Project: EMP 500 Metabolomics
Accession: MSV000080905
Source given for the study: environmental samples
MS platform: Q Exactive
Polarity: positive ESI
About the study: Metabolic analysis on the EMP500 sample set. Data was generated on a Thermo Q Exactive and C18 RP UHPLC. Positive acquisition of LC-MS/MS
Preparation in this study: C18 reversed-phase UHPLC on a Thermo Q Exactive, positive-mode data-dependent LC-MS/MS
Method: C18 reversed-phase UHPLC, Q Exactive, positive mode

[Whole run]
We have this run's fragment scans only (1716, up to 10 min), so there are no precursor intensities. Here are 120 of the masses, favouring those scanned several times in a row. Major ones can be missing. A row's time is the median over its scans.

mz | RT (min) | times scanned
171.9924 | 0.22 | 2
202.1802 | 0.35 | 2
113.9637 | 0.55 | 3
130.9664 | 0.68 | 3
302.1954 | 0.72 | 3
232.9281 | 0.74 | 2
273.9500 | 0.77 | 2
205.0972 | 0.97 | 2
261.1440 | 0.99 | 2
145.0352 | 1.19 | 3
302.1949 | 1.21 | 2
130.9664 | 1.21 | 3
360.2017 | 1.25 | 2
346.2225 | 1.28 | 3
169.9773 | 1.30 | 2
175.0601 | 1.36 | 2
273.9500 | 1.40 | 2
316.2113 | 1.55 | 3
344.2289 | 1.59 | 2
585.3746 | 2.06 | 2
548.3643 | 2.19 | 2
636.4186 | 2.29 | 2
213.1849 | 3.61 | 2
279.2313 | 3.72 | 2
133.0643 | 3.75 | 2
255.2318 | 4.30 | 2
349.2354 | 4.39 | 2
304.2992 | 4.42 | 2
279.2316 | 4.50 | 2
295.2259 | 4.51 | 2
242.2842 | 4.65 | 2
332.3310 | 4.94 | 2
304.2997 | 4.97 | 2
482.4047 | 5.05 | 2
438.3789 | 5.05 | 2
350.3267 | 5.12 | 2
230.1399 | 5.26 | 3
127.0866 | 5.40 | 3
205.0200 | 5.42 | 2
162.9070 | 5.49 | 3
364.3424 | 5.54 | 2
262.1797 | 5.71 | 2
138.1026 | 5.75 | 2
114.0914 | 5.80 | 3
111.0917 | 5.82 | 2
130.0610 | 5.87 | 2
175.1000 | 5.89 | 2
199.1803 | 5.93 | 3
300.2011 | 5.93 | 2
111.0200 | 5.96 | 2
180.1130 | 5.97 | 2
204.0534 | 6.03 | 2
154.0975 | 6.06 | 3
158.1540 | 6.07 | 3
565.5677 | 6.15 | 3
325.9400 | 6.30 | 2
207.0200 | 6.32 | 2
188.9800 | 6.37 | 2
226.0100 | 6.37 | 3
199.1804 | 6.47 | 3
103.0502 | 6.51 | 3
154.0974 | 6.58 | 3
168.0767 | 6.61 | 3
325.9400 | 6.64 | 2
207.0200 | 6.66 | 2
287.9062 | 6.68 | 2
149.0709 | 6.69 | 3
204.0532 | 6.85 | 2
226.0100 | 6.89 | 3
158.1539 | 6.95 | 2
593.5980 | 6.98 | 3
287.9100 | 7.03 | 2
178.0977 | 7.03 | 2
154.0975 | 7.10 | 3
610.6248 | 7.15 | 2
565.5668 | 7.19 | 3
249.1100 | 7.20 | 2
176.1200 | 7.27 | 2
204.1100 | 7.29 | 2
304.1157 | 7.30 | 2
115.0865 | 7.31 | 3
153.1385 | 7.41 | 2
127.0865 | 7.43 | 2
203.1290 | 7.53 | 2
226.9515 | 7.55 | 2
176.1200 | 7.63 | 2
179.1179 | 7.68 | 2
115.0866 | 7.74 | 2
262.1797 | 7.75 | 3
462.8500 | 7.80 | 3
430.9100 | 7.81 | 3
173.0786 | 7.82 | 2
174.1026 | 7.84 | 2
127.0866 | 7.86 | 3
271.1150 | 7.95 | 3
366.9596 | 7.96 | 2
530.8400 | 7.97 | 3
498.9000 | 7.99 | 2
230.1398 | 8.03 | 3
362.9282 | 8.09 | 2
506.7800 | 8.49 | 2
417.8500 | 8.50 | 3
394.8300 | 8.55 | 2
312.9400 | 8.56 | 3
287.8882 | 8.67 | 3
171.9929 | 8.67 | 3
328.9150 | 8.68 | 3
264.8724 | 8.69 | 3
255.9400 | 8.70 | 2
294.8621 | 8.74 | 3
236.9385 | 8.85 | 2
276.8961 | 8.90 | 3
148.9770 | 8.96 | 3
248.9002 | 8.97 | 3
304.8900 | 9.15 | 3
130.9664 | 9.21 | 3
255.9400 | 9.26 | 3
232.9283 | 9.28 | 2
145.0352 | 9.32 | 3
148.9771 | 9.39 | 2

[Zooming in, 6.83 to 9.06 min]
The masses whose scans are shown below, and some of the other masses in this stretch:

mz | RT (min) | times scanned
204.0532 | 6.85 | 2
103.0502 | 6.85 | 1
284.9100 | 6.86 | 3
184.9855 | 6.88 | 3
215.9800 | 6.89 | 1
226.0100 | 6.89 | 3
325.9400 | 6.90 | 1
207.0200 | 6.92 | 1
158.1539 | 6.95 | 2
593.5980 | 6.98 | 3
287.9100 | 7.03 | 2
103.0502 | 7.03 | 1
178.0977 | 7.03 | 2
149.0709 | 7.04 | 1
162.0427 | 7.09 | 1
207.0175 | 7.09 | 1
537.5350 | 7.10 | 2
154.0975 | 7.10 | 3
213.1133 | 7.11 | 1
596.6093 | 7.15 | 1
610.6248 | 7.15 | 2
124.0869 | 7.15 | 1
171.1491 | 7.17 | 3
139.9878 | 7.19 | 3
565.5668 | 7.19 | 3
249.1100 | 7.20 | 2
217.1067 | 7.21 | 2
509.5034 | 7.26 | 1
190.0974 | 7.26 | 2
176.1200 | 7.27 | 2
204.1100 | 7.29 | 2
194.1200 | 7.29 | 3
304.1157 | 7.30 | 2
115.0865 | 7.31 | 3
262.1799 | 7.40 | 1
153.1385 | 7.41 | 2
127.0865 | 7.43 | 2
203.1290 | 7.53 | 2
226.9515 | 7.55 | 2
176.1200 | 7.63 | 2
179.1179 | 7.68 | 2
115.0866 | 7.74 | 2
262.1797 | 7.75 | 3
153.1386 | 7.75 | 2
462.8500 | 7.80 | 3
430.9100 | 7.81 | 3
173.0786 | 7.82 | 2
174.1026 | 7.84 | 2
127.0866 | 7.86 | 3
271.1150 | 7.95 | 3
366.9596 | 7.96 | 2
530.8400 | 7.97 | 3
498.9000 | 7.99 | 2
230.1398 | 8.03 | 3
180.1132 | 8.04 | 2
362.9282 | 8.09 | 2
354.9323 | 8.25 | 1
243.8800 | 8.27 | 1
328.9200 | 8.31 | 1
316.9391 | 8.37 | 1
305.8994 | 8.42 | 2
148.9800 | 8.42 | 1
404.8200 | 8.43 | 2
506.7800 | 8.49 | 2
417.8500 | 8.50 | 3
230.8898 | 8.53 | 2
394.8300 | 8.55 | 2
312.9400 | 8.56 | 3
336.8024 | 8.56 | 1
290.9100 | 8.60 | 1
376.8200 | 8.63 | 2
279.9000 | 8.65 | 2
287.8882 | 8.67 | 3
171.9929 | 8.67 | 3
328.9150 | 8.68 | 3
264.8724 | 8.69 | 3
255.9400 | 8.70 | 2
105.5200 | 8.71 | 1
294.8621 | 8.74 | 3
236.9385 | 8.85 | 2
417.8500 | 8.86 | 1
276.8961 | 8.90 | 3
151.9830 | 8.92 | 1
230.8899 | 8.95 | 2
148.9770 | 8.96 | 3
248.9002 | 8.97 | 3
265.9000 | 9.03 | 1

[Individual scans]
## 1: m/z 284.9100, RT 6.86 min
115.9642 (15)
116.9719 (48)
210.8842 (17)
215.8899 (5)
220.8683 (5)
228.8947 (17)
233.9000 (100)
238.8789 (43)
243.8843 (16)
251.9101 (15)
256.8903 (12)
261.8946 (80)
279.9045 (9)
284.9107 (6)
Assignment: Likely inorganic or metal-containing ion. (p = 0.80)

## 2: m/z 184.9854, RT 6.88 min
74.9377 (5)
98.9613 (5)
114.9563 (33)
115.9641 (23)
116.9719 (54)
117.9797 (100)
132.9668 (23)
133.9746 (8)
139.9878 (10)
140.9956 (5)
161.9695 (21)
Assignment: Likely inorganic or metal-containing ion. (p = 0.80)

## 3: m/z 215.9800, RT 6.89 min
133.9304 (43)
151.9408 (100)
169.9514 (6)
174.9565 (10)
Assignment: Likely inorganic or metal-containing ion. (p = 0.80)

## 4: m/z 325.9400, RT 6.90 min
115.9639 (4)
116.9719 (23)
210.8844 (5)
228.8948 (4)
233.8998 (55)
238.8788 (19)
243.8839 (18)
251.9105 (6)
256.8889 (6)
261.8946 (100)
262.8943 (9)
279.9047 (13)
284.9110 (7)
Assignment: Likely inorganic or metal-containing ion. (p = 0.80)

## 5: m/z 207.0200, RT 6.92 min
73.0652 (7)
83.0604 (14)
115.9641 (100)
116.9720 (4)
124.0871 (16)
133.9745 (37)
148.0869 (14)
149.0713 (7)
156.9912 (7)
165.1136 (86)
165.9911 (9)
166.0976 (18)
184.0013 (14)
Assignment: No annotation.

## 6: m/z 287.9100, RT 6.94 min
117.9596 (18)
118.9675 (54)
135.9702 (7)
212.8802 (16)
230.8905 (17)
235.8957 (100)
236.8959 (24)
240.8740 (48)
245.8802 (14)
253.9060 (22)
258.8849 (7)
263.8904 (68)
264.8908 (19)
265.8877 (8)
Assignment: Likely inorganic or metal-containing ion. (p = 0.80)

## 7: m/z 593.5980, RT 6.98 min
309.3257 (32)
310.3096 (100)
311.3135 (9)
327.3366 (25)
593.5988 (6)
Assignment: [M+H]+ of C38H76N2O2; probably CCCCCCCCCCCCCCCCCC(=O)NCCNC(=O)CCCCCCCCCCCCCCCCC or a near isomer. (p = 0.75)

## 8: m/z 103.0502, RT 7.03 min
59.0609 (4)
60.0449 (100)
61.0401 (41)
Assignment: Fragments: 60.0449 C2H6NO+, 59.0609 C2H7N2+. Likely Acetylurea, CC(=O)NC(N)=O (C3H6N2O2, [M+H]+). (p = 0.80).
Chance of each structure for C3H6N2O2 [M+H]+:
- Acetylurea, CC(=O)NC(N)=O, p=80%
- something else, p=20%

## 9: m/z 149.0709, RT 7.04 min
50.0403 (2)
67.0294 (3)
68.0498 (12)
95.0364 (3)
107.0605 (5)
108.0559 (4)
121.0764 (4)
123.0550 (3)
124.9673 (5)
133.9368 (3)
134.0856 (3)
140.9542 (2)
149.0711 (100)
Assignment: Assigned product ions: 123.0550 C6H7N2O+, 121.0764 C7H9N2+, 107.0605 C6H7N2+, 68.0498 C4H6N+, 67.0294 C3H3N2+. Likely formula C8H8N2O ([M+H]+, ion C8H9N2O+). (p = 0.81).
Chance of each structure for C8H8N2O [M+H]+:
- 1-pyrrol-1-yl-3H-pyrrol-2-one, O=C1CC=CN1n1cccc1, p=10%
- 3,4-dihydro-1H-quinoxalin-2-one, O=C1CNc2ccccc2N1, p=6%
- 2-(5-methylfuran-2-yl)-1H-imidazole, Cc1ccc(-c2ncc[nH]2)o1, p=4%
- something else, p=80%

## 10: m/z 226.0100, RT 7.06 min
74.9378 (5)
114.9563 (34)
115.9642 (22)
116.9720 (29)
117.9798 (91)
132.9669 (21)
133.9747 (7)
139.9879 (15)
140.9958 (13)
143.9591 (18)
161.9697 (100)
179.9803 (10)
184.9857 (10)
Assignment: Likely inorganic or metal-containing ion. (p = 0.80)

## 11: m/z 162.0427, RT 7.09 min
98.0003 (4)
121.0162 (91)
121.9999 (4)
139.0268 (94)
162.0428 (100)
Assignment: The ion is C6H9KN3+. This ion alone may not settle the call.

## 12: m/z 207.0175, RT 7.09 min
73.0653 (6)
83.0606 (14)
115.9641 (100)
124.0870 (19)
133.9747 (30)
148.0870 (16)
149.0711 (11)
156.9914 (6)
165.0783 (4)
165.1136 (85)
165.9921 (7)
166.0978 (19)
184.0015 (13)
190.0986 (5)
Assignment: Likely inorganic or metal-containing ion. A better scan would help confirm this. (p = 0.78)

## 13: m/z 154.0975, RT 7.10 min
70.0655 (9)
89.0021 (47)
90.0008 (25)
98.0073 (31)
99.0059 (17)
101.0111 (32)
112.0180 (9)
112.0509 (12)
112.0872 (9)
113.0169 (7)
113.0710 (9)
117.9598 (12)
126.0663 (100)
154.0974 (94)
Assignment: Fragment formulas: 126.0663 C5H8N3O+, 113.0710 C5H9N2O+, 112.0872 C5H10N3+, 112.0509 C4H6N3O+, 70.0655 C4H8N+. Likely formula C7H11N3O ([M+H]+, ion C7H12N3O+).

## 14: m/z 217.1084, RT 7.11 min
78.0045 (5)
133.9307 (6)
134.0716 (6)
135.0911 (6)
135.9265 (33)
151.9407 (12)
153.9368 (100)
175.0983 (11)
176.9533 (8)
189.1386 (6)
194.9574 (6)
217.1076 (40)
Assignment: Tentative composition C11H13N4O+. This ion alone may not settle the call. Some main peaks are unassigned, so the spectrum may be mixed.

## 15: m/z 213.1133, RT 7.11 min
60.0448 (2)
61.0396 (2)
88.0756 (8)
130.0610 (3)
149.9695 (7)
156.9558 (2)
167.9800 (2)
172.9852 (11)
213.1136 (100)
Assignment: The ion is C12H13N4+. This ion alone may not settle the call.

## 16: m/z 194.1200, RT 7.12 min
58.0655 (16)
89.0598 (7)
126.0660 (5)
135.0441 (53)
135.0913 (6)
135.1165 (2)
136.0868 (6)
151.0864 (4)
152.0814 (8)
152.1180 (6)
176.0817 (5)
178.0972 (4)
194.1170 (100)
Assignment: Likely formula C11H15NO2 ([M+H]+, ion C11H16NO2+). (p = 0.87)

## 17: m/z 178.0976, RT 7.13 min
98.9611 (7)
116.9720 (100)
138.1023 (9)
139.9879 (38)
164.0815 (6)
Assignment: Tentative composition C9H12N3O+. A better scan would help confirm this. Some main peaks are unassigned, so the spectrum may be mixed.

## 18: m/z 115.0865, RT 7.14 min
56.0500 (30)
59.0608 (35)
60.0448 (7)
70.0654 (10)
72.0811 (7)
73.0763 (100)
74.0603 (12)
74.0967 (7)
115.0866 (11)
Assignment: Peaks explained: 73.0763 C3H9N2+, 59.0608 C2H7N2+, 56.0500 C3H6N+. Likely formula C5H10N2O ([M+H]+, ion C5H11N2O+). (p = 0.89).
Chance of each structure for C5H10N2O [M+H]+:
- N-(1-aminopropylidene)acetamide, CCC(N)=NC(C)=O, p=10%
- N-ethanimidoyl-N-methylacetamide, CC(=N)N(C)C(C)=O, p=5%
- something else, p=85%

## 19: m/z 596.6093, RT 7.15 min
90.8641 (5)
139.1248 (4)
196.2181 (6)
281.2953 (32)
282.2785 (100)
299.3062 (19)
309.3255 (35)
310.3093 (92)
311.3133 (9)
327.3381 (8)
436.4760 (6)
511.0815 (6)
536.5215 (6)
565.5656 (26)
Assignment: Peaks explained: 565.5656 C36H73N2O2+, 310.3093 C20H40NO+, 309.3255 C20H41N2+, 299.3062 C18H39N2O+, 282.2785 C18H36NO+, 281.2953 C18H37N2+. Tentative composition C37H78N3O2+. (p = 0.53).
Chance of each structure for C37H74N2O2 [M+NH4]+:
- N-[2-(heptadecanoylamino)ethyl]octadecanamide, CCCCCCCCCCCCCCCCCC(=O)NCCNC(=O)CCCCCCCCCCCCCCCC, p=50%
- something else, p=50%

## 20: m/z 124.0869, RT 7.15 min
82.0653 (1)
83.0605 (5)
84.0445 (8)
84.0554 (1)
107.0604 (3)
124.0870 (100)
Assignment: Assigned ions: 107.0604 C6H7N2+, 83.0605 C4H7N2+. The ion is C6H10N3+. (p = 1.00)

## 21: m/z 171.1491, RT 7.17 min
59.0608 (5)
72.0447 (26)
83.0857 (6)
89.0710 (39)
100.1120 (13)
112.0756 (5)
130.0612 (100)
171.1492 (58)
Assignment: Fragment formulas: 100.1120 C6H14N+, 89.0710 C3H9N2O+, 83.0857 C6H11+, 72.0447 C3H6NO+. Likely formula C9H18N2O ([M+H]+, ion C9H19N2O+).

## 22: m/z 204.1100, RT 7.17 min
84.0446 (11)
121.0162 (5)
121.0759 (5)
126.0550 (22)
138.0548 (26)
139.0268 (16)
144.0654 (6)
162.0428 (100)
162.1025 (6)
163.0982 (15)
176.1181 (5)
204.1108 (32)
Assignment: By mass alone: 144.0654 C6H10NO3+, 121.0759 C7H9N2+, 84.0446 C4H6NO+.

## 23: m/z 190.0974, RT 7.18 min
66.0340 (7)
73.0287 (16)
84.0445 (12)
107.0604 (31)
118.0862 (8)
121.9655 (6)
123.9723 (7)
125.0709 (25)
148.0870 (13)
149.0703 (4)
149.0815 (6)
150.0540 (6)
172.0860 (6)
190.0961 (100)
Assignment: Losses from the precursor: H2O to 172.0860, C2H2O to 148.0870. By mass alone: 107.0604 C6H7N2+, 84.0445 C4H6NO+, 66.0340 C4H4N+. Possible markers: 84.0445 (glutamate or glutamine fragment).

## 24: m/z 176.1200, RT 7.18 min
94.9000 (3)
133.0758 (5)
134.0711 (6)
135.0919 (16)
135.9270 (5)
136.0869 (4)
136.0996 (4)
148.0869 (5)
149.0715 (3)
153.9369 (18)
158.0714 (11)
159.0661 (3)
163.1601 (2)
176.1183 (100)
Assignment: By mass alone: 135.0919 C8H11N2+, 134.0711 C7H8N3+.

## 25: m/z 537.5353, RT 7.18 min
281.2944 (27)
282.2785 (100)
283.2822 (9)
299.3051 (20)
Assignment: Assigned product ions: 299.3051 C18H39N2O+, 282.2785 C18H36NO+, 281.2944 C18H37N2+. [M+H]+ of C34H68N2O2; a weak lead is N-[2-(hexadecanoylamino)ethyl]hexadecanamide, CCCCCCCCCCCCCCCC(=O)NCCNC(=O)CCCCCCCCCCCCCCC or something close to it. (p = 0.68) Class: Fatty Acyls.

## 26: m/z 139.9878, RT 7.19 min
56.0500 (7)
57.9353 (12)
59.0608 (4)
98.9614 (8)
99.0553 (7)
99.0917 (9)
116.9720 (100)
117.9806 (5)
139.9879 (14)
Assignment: Probably not a sample metabolite as such: nickel adduct ion, NiC4H6N2+. (p = 0.60)

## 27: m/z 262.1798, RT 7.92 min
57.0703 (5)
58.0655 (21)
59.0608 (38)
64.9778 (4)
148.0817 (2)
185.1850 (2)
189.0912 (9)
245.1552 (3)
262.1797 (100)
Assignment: The ion is C16H24NO2+. A better scan would help confirm this.

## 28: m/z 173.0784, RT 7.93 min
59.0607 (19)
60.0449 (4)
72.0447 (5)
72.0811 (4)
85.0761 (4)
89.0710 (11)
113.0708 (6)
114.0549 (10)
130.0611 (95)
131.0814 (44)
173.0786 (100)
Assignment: By mass alone: 131.0814 C5H11N2O2+, 114.0549 C5H8NO2+, 113.0708 C5H9N2O+.

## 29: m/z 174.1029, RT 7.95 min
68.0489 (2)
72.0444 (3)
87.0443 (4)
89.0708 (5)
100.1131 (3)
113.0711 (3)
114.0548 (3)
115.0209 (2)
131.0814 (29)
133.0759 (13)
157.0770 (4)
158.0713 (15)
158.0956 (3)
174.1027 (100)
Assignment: Fragments: 158.0713 C9H8N3+, 157.0770 C10H9N2+, 133.0759 C8H9N2+, 68.0489 C4H6N+. Tentative composition C10H12N3+.

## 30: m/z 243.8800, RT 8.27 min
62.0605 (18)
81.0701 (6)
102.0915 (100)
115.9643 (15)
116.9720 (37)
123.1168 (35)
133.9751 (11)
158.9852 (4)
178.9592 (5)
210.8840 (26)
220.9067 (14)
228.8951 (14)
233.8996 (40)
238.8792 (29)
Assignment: Unknown.

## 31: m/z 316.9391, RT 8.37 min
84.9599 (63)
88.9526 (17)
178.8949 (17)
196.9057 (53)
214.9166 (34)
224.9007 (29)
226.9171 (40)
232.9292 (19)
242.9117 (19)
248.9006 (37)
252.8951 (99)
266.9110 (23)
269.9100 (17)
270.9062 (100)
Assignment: Likely inorganic or metal-containing ion. (p = 0.80)

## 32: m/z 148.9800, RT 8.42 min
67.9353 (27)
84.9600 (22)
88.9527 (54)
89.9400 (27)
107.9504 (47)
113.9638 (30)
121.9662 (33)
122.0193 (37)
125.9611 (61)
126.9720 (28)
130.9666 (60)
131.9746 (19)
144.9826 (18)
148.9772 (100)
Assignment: Likely inorganic or metal-containing ion. (p = 0.80)

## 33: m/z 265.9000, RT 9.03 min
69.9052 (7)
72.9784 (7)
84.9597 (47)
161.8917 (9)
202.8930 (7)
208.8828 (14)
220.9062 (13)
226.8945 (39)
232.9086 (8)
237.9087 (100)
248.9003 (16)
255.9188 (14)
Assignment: Likely inorganic or metal-containing ion. (p = 0.80)

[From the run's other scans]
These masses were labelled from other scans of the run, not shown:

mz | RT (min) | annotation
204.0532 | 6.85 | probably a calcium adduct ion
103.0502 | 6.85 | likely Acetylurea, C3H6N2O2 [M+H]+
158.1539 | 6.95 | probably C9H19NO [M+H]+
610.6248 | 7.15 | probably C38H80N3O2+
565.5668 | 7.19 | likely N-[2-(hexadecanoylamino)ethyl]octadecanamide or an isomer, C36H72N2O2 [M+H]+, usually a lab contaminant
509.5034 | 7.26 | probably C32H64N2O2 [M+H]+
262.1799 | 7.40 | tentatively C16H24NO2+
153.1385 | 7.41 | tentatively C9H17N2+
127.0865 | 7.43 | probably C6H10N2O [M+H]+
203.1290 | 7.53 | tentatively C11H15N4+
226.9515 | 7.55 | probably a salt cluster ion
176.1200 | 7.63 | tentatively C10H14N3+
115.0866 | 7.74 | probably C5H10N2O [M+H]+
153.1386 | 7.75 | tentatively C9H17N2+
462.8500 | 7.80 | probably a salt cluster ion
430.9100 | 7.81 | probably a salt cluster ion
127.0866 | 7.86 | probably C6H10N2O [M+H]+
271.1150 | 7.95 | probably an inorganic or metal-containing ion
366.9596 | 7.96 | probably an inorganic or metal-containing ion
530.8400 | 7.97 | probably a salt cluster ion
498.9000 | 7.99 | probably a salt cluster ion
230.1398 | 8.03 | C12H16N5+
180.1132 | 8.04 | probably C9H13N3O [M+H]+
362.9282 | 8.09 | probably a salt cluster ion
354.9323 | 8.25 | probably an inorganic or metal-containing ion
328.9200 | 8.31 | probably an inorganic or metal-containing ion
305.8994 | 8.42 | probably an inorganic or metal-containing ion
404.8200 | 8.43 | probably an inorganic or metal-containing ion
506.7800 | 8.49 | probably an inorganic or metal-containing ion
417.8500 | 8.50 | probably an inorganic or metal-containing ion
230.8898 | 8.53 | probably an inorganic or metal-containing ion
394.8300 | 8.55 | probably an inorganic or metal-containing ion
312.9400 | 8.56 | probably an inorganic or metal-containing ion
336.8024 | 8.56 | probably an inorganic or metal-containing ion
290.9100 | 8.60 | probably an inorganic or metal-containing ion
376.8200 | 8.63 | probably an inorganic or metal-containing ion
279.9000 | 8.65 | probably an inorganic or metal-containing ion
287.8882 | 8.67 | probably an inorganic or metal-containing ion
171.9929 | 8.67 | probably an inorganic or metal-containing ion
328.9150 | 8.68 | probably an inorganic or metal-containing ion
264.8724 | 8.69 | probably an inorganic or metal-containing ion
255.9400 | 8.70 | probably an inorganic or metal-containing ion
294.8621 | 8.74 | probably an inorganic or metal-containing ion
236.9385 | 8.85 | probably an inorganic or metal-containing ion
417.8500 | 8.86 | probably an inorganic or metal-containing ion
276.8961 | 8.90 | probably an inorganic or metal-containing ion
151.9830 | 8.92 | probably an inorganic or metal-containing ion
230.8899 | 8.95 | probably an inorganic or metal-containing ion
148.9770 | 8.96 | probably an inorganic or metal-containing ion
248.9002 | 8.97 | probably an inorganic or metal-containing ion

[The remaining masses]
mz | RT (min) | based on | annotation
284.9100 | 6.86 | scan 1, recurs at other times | probably an inorganic or metal-containing ion (perhaps background, or a peak's tail)
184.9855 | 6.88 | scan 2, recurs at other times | probably an inorganic or metal-containing ion (perhaps background, or a peak's tail)
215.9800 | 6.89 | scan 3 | probably an inorganic or metal-containing ion
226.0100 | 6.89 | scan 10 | probably an inorganic or metal-containing ion
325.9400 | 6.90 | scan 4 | probably an inorganic or metal-containing ion
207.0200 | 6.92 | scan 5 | unknown
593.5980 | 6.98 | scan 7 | likely CCCCCCCCCCCCCCCCCC(=O)NCCNC(=O)CCCCCCCCCCCCCCCCC or an isomer, C38H76N2O2 [M+H]+, usually a lab contaminant
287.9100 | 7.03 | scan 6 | probably an inorganic or metal-containing ion
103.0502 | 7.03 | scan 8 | likely Acetylurea, C3H6N2O2 [M+H]+
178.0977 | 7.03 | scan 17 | tentatively C9H12N3O+ (the spectrum may be mixed)
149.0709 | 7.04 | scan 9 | probably C8H8N2O [M+H]+
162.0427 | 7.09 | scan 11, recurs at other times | probably C6H9KN3+ (perhaps background, or a peak's tail)
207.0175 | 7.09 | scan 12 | probably an inorganic or metal-containing ion
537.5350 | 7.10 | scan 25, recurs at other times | tentatively N-[2-(hexadecanoylamino)ethyl]hexadecanamide or an isomer, C34H68N2O2 [M+H]+, usually a lab contaminant (perhaps background, or a peak's tail)
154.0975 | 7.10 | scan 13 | probably C7H11N3O [M+H]+
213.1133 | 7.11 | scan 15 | probably C12H13N4+
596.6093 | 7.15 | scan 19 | tentatively C37H78N3O2+
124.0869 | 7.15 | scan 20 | C6H10N3+
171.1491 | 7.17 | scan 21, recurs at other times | probably C9H18N2O [M+H]+ (perhaps background, or a peak's tail)
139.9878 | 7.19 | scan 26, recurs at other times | probably a nickel adduct ion (perhaps background, or a peak's tail)
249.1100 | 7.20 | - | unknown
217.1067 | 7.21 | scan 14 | tentatively C11H13N4O+ (the spectrum may be mixed)
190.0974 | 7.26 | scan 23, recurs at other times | unknown (perhaps background, or a peak's tail)
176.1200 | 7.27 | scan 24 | unknown
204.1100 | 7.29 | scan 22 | unknown
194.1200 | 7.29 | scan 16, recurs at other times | probably C11H15NO2 [M+H]+ (perhaps background, or a peak's tail)
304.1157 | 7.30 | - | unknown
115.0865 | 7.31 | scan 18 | probably C5H10N2O [M+H]+
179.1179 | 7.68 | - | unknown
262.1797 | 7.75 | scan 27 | probably C16H24NO2+
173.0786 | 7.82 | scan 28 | unknown
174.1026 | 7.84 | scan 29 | tentatively C10H12N3+
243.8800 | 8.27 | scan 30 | unknown
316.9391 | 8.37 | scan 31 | probably an inorganic or metal-containing ion
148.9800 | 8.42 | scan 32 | probably an inorganic or metal-containing ion
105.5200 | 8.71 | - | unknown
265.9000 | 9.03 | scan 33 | probably an inorganic or metal-containing ion